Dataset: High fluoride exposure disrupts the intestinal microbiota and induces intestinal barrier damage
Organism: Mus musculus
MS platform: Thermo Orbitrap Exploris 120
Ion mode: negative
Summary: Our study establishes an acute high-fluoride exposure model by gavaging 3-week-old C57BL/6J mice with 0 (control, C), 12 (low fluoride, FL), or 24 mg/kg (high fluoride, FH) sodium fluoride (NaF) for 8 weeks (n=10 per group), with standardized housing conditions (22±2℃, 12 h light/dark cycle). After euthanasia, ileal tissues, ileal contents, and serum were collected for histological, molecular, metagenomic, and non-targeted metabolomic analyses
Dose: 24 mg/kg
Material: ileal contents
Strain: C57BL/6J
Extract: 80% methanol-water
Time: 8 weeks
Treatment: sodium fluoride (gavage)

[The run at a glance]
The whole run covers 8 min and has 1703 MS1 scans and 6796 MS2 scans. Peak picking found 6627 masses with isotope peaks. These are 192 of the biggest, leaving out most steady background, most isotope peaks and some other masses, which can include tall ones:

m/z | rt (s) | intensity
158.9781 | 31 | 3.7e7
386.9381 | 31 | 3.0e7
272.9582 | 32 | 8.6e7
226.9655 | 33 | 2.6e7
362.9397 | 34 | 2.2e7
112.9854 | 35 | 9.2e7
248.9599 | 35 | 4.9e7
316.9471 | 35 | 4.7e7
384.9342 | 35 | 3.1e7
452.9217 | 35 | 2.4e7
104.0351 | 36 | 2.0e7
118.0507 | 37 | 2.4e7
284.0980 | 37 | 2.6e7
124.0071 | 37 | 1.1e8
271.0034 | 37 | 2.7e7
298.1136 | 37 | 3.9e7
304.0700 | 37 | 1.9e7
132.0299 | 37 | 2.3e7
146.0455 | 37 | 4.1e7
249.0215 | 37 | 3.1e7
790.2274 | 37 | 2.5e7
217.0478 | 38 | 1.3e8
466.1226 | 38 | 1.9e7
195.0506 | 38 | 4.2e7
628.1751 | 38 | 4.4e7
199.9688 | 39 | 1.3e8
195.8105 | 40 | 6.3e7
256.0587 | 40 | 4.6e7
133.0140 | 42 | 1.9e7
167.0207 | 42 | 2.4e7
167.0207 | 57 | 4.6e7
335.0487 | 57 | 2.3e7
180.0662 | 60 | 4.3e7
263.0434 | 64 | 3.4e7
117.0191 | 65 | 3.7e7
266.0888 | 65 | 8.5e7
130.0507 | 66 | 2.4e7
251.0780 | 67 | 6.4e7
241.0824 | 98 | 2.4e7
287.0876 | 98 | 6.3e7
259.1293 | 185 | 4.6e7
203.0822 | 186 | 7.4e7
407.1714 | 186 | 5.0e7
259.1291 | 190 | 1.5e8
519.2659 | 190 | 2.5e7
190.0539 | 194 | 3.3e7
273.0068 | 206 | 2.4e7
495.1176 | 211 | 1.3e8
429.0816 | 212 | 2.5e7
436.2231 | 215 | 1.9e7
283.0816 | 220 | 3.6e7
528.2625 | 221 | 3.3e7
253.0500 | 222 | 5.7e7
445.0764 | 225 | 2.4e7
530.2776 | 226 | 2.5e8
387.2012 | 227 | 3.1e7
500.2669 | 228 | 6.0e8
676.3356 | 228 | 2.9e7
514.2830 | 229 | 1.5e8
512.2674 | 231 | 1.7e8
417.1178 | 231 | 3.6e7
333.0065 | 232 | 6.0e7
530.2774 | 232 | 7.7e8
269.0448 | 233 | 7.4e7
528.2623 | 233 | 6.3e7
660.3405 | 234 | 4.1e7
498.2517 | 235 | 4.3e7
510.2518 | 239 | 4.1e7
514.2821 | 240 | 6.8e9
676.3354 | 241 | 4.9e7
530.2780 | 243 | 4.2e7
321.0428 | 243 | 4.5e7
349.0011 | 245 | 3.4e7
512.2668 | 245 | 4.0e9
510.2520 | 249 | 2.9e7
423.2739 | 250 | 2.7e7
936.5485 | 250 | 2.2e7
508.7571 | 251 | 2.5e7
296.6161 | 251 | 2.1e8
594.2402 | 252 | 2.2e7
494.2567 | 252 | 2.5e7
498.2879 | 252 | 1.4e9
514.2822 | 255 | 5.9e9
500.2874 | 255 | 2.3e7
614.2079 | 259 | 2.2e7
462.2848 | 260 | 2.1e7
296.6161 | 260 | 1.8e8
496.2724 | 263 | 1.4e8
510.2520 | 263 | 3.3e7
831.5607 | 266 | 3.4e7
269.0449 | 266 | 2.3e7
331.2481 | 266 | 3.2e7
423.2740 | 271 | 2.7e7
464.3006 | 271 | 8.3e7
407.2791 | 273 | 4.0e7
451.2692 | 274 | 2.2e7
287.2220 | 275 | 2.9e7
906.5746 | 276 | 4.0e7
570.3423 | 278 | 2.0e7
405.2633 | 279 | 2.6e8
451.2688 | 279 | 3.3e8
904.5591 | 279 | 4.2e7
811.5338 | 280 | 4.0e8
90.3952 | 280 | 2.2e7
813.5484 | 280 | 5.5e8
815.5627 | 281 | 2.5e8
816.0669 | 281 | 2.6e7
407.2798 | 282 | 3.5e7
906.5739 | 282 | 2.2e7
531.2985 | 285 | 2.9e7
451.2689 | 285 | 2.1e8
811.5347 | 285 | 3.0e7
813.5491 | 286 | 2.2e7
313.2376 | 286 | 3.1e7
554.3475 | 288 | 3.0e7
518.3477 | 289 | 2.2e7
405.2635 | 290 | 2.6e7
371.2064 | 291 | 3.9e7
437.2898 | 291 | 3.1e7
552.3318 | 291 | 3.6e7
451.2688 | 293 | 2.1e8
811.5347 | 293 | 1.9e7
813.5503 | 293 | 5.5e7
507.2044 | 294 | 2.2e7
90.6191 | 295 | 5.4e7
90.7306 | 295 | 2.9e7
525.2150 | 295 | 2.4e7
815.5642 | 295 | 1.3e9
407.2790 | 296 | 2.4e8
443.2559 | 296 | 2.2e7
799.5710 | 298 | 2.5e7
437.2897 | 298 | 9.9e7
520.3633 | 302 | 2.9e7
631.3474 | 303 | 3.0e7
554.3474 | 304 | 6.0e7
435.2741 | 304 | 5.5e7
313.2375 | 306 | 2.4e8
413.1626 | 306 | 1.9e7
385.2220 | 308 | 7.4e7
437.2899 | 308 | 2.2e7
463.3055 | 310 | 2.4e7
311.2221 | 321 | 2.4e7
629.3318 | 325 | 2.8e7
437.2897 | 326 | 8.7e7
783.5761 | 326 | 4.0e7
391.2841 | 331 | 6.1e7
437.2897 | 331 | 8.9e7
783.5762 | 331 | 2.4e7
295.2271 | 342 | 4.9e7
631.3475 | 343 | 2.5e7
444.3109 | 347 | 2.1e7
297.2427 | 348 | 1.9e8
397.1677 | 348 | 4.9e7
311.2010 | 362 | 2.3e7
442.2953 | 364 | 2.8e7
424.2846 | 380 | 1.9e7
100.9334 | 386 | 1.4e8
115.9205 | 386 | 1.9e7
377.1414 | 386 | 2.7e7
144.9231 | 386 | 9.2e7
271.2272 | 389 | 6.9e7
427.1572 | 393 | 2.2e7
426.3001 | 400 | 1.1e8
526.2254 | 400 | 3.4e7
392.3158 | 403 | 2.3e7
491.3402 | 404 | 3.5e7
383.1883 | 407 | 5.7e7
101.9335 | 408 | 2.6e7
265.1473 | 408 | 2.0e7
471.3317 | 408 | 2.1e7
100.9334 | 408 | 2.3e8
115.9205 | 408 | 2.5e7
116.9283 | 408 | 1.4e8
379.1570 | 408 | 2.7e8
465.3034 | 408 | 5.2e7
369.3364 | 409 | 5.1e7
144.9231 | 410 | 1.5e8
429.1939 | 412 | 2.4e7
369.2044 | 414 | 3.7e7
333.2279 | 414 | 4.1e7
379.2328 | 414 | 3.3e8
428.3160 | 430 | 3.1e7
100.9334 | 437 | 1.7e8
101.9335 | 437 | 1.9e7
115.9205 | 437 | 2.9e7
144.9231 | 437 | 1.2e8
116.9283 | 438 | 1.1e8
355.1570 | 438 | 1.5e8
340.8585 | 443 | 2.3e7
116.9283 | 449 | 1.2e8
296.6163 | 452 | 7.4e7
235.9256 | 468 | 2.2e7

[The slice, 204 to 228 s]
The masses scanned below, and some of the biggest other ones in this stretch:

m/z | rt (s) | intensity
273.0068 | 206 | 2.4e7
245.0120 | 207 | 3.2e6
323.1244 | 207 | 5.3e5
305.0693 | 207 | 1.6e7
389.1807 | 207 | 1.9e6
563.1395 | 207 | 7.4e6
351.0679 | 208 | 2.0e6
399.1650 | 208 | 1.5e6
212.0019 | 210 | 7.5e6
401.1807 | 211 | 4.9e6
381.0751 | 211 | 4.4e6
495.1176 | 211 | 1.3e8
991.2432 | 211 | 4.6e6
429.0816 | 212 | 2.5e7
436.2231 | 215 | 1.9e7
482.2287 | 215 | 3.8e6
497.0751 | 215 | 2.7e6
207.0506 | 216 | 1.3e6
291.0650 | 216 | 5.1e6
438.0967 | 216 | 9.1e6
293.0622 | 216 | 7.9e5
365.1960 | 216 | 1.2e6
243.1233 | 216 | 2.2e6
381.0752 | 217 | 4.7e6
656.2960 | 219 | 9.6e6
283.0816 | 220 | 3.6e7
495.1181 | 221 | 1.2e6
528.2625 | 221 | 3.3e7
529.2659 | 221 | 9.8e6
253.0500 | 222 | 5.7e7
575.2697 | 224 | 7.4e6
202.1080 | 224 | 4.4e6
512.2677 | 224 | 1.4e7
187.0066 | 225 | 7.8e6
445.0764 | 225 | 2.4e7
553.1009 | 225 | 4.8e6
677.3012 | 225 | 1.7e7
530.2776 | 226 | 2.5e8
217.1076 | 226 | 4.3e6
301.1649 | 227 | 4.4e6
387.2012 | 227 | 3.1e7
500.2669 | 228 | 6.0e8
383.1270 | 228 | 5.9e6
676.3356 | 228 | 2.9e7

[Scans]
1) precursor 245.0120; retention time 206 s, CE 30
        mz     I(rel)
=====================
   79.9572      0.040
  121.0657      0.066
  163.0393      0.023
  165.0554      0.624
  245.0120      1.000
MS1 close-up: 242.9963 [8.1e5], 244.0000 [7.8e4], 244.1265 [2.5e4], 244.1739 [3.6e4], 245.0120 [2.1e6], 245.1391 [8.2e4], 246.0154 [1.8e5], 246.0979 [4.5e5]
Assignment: C9H9O6S-; most likely C9H10O6S as [M-H]-. No structure assigned. (p = 0.99).
Peak assignments: 121.0657 C8H9O-; 165.0554 C9H9O3- (loss of SO3); 245.0120 precursor
Chance of each structure for C9H10O6S [M-H]-: 0.13 2-[4-(sulfooxy)phenyl]propanoic acid, CC(C(=O)O)c1ccc(OS(=O)(=O)O)cc1; 0.12 3-[4-(sulfooxy)phenyl]propanoic acid, O=C(O)CCc1ccc(OS(=O)(=O)O)cc1; 0.11 3-(3-Hydroxyphenyl)propionic acid sulfate, O=C(O)CCc1cccc(OS(=O)(=O)O)c1; 0.64 not listed

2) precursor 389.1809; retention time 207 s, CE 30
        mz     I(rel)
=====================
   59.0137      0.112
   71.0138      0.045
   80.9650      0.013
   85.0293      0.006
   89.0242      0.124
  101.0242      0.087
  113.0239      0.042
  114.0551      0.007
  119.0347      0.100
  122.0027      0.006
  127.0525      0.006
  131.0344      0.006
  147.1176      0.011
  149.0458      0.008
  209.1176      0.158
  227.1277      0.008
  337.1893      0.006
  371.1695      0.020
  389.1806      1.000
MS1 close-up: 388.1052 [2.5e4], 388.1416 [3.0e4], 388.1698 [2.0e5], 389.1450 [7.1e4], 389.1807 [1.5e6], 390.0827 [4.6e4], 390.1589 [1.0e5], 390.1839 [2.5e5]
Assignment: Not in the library, but it fragments like a known compound (CC1=C(COC2OC(CO)C(O)C(O)C2O)C(C(CO)C(=O)O)CC1) offset by +28.0313 = +C2H4. (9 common, 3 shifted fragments) That gives C18H30O9 ([M-H]-). The link is tentative.
Peak assignments: 59.0137 C2H3O2-; 71.0138 C3H3O2-; 85.0293 C4H5O2-; 89.0242 C3H5O3-; 101.0242 C4H5O3-; 113.0239 C5H5O3-; 119.0347 C4H7O4-; 131.0344 C5H7O4-; 147.1176 C11H15-; 149.0458 C5H9O5-; 209.1176 C12H17O3-; 227.1277 C12H19O4-; 371.1695 C18H27O8- (loss of H2O); 389.1806 precursor

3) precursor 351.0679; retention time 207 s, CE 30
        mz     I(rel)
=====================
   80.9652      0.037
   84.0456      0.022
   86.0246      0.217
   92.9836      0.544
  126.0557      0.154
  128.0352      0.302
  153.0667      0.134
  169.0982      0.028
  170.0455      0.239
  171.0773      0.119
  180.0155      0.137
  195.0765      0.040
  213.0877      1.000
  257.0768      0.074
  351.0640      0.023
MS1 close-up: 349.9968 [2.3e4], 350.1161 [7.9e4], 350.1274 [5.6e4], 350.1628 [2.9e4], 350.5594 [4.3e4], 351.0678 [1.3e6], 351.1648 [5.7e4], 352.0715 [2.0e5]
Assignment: C12H19N2O6S2-; most likely C12H20N2O6S2 as [M-H]-. No structure assigned. (p = 0.99). Class: Carboxylic acids and derivatives.
Peak assignments: 86.0246 C3H4NO2-; 126.0557 C6H8NO2-; 128.0352 C5H6NO3-; 153.0667 C7H9N2O2-; 170.0455 C7H8NO4-; 171.0773 C7H11N2O3-; 180.0155 C5H10NO2S2-; 195.0765 C9H11N2O3-; 213.0877 C9H13N2O4-; 257.0768 C10H13N2O6- (loss of C2H6S2)

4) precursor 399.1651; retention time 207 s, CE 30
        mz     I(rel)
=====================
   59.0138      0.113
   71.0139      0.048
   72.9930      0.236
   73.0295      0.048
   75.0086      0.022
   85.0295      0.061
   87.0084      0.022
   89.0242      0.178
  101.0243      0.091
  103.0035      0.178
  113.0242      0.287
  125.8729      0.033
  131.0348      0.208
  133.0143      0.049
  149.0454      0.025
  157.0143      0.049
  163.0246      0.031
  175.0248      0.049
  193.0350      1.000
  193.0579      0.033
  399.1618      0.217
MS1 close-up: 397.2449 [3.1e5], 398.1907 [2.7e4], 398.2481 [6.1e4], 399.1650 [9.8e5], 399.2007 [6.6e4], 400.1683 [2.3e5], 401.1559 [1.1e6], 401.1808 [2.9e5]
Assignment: C19H27O9-; most likely C19H28O9 as [M-H]-. No structure assigned. (p = 0.96).
Peak assignments: 59.0138 C2H3O2-; 71.0139 C3H3O2-; 72.9930 C2HO3-; 73.0295 C3H5O2-; 85.0295 C4H5O2-; 89.0242 C3H5O3-; 101.0243 C4H5O3-; 103.0035 C3H3O4-; 113.0242 C5H5O3-; 131.0348 C5H7O4-; 133.0143 C4H5O5-; 157.0143 C6H5O5-; 175.0248 C6H7O6-; 193.0350 C6H9O7-; 399.1618 precursor

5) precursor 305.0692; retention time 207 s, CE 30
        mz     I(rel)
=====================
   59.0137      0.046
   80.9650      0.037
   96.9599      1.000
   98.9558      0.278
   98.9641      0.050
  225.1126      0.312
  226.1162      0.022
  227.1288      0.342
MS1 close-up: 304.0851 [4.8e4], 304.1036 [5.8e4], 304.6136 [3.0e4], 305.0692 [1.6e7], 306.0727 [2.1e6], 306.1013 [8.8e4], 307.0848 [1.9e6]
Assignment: C12H17O7S-; most likely C12H18O7S as [M-H]-. No structure assigned. (p = 0.98).
Peak assignments: 59.0137 C2H3O2-; 96.9599 HO4S-; 225.1126 C12H17O4- (loss of SO3)
Chance of each structure for C12H18O7S [M-H]-: 0.18 Sulfo jasmonate, O=C(O)CC1CCC(=O)C1CC=CCCOS(=O)(=O)O; 0.82 not listed

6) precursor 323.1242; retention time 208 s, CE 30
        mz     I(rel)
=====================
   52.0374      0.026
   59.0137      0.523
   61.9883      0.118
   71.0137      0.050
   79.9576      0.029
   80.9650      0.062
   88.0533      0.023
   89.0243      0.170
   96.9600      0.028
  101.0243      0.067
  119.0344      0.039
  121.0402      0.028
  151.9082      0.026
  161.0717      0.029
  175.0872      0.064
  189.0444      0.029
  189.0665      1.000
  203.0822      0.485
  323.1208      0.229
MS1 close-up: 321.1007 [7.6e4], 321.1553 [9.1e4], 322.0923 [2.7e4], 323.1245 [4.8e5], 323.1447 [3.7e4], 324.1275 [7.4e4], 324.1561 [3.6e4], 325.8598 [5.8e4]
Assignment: Ion formula C15H19N2O6-; adduct and structure open. (p = 0.99). Class: Diazanaphthalenes.
Peak assignments: 59.0137 C2H3O2-; 71.0137 C3H3O2-; 89.0243 C3H5O3-; 101.0243 C4H5O3-; 175.0872 C10H11N2O-; 189.0665 C10H9N2O2-; 203.0822 C11H11N2O2-; 323.1208 precursor

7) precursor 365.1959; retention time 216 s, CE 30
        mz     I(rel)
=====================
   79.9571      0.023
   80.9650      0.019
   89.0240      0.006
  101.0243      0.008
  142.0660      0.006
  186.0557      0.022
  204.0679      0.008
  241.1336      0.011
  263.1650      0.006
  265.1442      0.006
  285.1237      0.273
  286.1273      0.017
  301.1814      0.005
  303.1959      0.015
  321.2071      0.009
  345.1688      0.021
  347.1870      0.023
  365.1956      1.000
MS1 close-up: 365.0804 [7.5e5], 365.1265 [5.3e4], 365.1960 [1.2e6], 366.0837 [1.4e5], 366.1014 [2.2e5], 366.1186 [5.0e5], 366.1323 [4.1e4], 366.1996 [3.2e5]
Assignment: Ion formula probably C20H29O6-.

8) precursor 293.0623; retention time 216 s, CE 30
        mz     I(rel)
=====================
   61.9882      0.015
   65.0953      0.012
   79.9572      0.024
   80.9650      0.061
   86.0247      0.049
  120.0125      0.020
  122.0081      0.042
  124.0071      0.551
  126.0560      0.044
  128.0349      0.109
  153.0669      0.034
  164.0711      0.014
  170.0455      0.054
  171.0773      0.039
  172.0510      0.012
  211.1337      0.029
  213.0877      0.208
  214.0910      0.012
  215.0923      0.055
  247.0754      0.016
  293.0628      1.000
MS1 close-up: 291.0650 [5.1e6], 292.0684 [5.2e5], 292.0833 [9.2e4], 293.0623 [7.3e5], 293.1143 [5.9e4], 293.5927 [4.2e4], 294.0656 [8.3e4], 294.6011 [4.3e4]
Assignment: C10H15N2O6S-; most likely C10H16N2O6S as [M-H]-. No structure assigned. (p = 0.91) Class: Carboxylic acids and derivatives. The selected precursor is its M+2 isotope peak.

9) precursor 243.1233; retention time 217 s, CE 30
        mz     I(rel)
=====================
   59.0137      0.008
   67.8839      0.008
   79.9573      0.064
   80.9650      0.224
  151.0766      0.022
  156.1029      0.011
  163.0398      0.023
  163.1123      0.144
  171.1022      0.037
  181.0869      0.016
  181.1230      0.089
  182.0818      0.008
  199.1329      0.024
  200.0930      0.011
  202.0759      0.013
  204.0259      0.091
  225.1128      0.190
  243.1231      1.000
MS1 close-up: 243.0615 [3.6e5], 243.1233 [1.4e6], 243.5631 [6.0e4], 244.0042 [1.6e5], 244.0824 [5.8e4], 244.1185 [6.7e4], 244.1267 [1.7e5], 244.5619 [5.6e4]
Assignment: C12H19O5-; most likely C12H20O5 as [M-H]-. No structure assigned. (p = 0.98).
Peak assignments: 151.0766 C9H11O2- (loss of C3H8O3); 163.0398 C9H7O3-; 163.1123 C11H15O- (loss of CH4O4); 171.1022 C9H15O3- (loss of C3H4O2); 181.0869 C10H13O3- (loss of C2H6O2); 181.1230 C11H17O2- (loss of CH2O3); 199.1329 C11H19O3- (loss of CO2); 225.1128 C12H17O4- (loss of H2O); 243.1231 precursor

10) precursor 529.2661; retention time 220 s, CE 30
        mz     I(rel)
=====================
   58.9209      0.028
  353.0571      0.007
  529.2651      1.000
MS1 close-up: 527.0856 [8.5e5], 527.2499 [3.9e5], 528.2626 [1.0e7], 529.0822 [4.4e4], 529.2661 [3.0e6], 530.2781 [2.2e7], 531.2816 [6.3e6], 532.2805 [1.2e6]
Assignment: Ion formula probably C26H41O11-. Another ion of the same compound would help confirm this.

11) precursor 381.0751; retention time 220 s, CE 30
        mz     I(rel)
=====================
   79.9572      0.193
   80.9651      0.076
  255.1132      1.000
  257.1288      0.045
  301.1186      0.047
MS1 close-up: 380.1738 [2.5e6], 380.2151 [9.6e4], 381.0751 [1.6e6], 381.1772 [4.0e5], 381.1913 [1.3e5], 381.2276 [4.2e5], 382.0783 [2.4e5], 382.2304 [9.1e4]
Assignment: Tentative formulas, best first: C16H17N2O7S- 0.88. If right, neutral C16H18N2O7S, [M-H]-. Assuming C16H17N2O7S-: fragment formulas: 301.1186 C16H17N2O4-, 257.1288 C15H17N2O2-, 255.1132 C15H15N2O2-, 80.9651 HO3S-.

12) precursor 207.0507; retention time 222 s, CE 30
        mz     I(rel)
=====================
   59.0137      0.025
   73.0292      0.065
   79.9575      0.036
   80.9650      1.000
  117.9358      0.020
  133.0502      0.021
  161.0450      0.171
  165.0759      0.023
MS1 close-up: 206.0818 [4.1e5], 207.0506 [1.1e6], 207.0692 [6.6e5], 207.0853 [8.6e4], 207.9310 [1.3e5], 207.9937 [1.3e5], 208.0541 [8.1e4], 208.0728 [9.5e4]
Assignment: Ion formula C7H11O7-; adduct and structure open. A better scan would help confirm this. Some main peaks are unassigned, so the spectrum may be mixed.

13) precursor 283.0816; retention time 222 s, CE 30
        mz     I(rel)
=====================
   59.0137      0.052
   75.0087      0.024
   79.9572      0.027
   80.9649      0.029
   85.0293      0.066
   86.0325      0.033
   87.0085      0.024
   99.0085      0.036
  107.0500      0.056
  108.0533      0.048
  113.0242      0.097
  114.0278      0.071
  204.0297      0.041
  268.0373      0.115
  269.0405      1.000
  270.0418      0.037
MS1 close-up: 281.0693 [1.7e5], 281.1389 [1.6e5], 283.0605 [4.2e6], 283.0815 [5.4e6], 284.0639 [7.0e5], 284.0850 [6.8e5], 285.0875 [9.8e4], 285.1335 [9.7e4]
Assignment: Ion formula probably C13H15O7-. Some main peaks are unassigned, so the spectrum may be mixed.

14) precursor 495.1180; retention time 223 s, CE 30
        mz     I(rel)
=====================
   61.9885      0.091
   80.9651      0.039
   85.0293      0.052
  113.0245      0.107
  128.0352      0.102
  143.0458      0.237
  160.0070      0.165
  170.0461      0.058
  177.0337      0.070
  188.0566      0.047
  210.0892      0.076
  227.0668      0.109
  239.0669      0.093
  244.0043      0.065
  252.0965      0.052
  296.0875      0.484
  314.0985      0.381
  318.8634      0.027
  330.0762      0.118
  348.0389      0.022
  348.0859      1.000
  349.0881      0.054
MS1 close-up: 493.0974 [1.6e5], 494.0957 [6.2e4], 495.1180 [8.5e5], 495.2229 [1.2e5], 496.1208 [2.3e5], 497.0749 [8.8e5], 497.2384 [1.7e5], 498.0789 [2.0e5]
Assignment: Tentative formulas, best first: C20H23N4O9S- 0.29.

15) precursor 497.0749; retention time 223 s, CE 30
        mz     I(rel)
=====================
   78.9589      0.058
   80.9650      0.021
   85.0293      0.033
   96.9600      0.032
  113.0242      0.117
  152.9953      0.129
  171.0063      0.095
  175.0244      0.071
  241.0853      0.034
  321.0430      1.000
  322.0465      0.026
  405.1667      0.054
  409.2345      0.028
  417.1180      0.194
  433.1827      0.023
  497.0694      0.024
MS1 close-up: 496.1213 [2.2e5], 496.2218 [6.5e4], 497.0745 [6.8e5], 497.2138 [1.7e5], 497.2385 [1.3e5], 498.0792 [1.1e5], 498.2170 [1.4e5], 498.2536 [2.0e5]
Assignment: C21H21O12S-; most likely C21H22O12S as [M-H]-. No structure assigned. (p = 0.89).
Peak assignments: 113.0242 C5H5O3-; 175.0244 C6H7O6-; 321.0430 C15H13O6S-; 417.1180 C21H21O9- (loss of SO3); 497.0694 precursor

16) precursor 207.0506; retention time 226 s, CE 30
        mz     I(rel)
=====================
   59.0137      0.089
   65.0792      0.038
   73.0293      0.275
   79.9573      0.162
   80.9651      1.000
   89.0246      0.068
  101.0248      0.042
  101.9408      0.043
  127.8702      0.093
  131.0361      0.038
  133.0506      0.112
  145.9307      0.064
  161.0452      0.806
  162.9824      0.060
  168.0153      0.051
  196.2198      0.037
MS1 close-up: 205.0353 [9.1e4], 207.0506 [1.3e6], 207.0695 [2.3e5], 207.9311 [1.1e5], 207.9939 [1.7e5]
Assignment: Ion formula C7H11O7-; adduct and structure open. (p = 0.99).
Peak assignments: 59.0137 C2H3O2-; 73.0293 C3H5O2-; 89.0246 C3H5O3-; 101.0248 C4H5O3-; 133.0506 C5H9O4- (loss of C2H2O3); 161.0452 C6H9O5- (loss of CH2O2)

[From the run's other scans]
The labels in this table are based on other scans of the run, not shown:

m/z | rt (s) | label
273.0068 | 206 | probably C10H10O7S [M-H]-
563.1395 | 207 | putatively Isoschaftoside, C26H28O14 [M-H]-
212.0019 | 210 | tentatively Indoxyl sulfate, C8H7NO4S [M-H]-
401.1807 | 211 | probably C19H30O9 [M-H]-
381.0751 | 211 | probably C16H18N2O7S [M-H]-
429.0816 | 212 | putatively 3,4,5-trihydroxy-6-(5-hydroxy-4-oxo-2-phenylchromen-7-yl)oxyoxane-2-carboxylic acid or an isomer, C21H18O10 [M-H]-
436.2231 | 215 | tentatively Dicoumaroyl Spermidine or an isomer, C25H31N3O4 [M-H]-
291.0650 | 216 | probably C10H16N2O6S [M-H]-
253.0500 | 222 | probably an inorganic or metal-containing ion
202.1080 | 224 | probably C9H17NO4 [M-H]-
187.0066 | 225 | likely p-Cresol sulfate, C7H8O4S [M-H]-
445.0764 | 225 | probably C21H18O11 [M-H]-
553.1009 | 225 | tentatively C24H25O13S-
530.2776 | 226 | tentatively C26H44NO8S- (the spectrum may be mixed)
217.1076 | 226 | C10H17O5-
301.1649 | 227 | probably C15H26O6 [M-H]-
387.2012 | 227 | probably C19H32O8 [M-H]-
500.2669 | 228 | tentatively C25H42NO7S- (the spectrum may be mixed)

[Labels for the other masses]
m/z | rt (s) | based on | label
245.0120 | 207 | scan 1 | probably C9H10O6S [M-H]-
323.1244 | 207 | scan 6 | C15H19N2O6-
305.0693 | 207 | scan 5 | probably C12H18O7S [M-H]-
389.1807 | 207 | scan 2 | probably C18H30O9 [M-H]-
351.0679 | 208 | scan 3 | probably C12H20N2O6S2 [M-H]-
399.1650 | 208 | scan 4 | probably C19H28O9 [M-H]-
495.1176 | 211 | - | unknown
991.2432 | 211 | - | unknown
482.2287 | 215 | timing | probably [M+HCOO]- of the molecule that gives 436.2231 (tentatively Dicoumaroyl Spermidine or an isomer)
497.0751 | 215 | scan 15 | probably C21H22O12S [M-H]-
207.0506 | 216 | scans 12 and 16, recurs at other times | probably C7H11O7- (the spectrum may be mixed) (perhaps background, or a peak's tail)
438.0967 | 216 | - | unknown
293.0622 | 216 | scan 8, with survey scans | probably an isotope peak of 291.0650
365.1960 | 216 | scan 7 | tentatively C20H29O6-
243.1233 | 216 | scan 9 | probably C12H20O5 [M-H]-
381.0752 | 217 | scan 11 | unknown
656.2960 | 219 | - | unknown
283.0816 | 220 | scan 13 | tentatively C13H15O7- (the spectrum may be mixed)
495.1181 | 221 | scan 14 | unknown
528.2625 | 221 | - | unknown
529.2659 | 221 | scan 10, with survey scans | probably an isotope peak of 528.2625, and not the ion that its scan alone suggests
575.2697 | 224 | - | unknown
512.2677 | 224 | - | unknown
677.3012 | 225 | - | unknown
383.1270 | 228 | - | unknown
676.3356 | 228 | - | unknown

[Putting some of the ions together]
- At 215 s, 2 masses probably come from one molecule, tentatively Dicoumaroyl Spermidine or an isomer (C25H31N3O4): 436.2231 [M-H]- and 482.2287 [M+HCOO]-.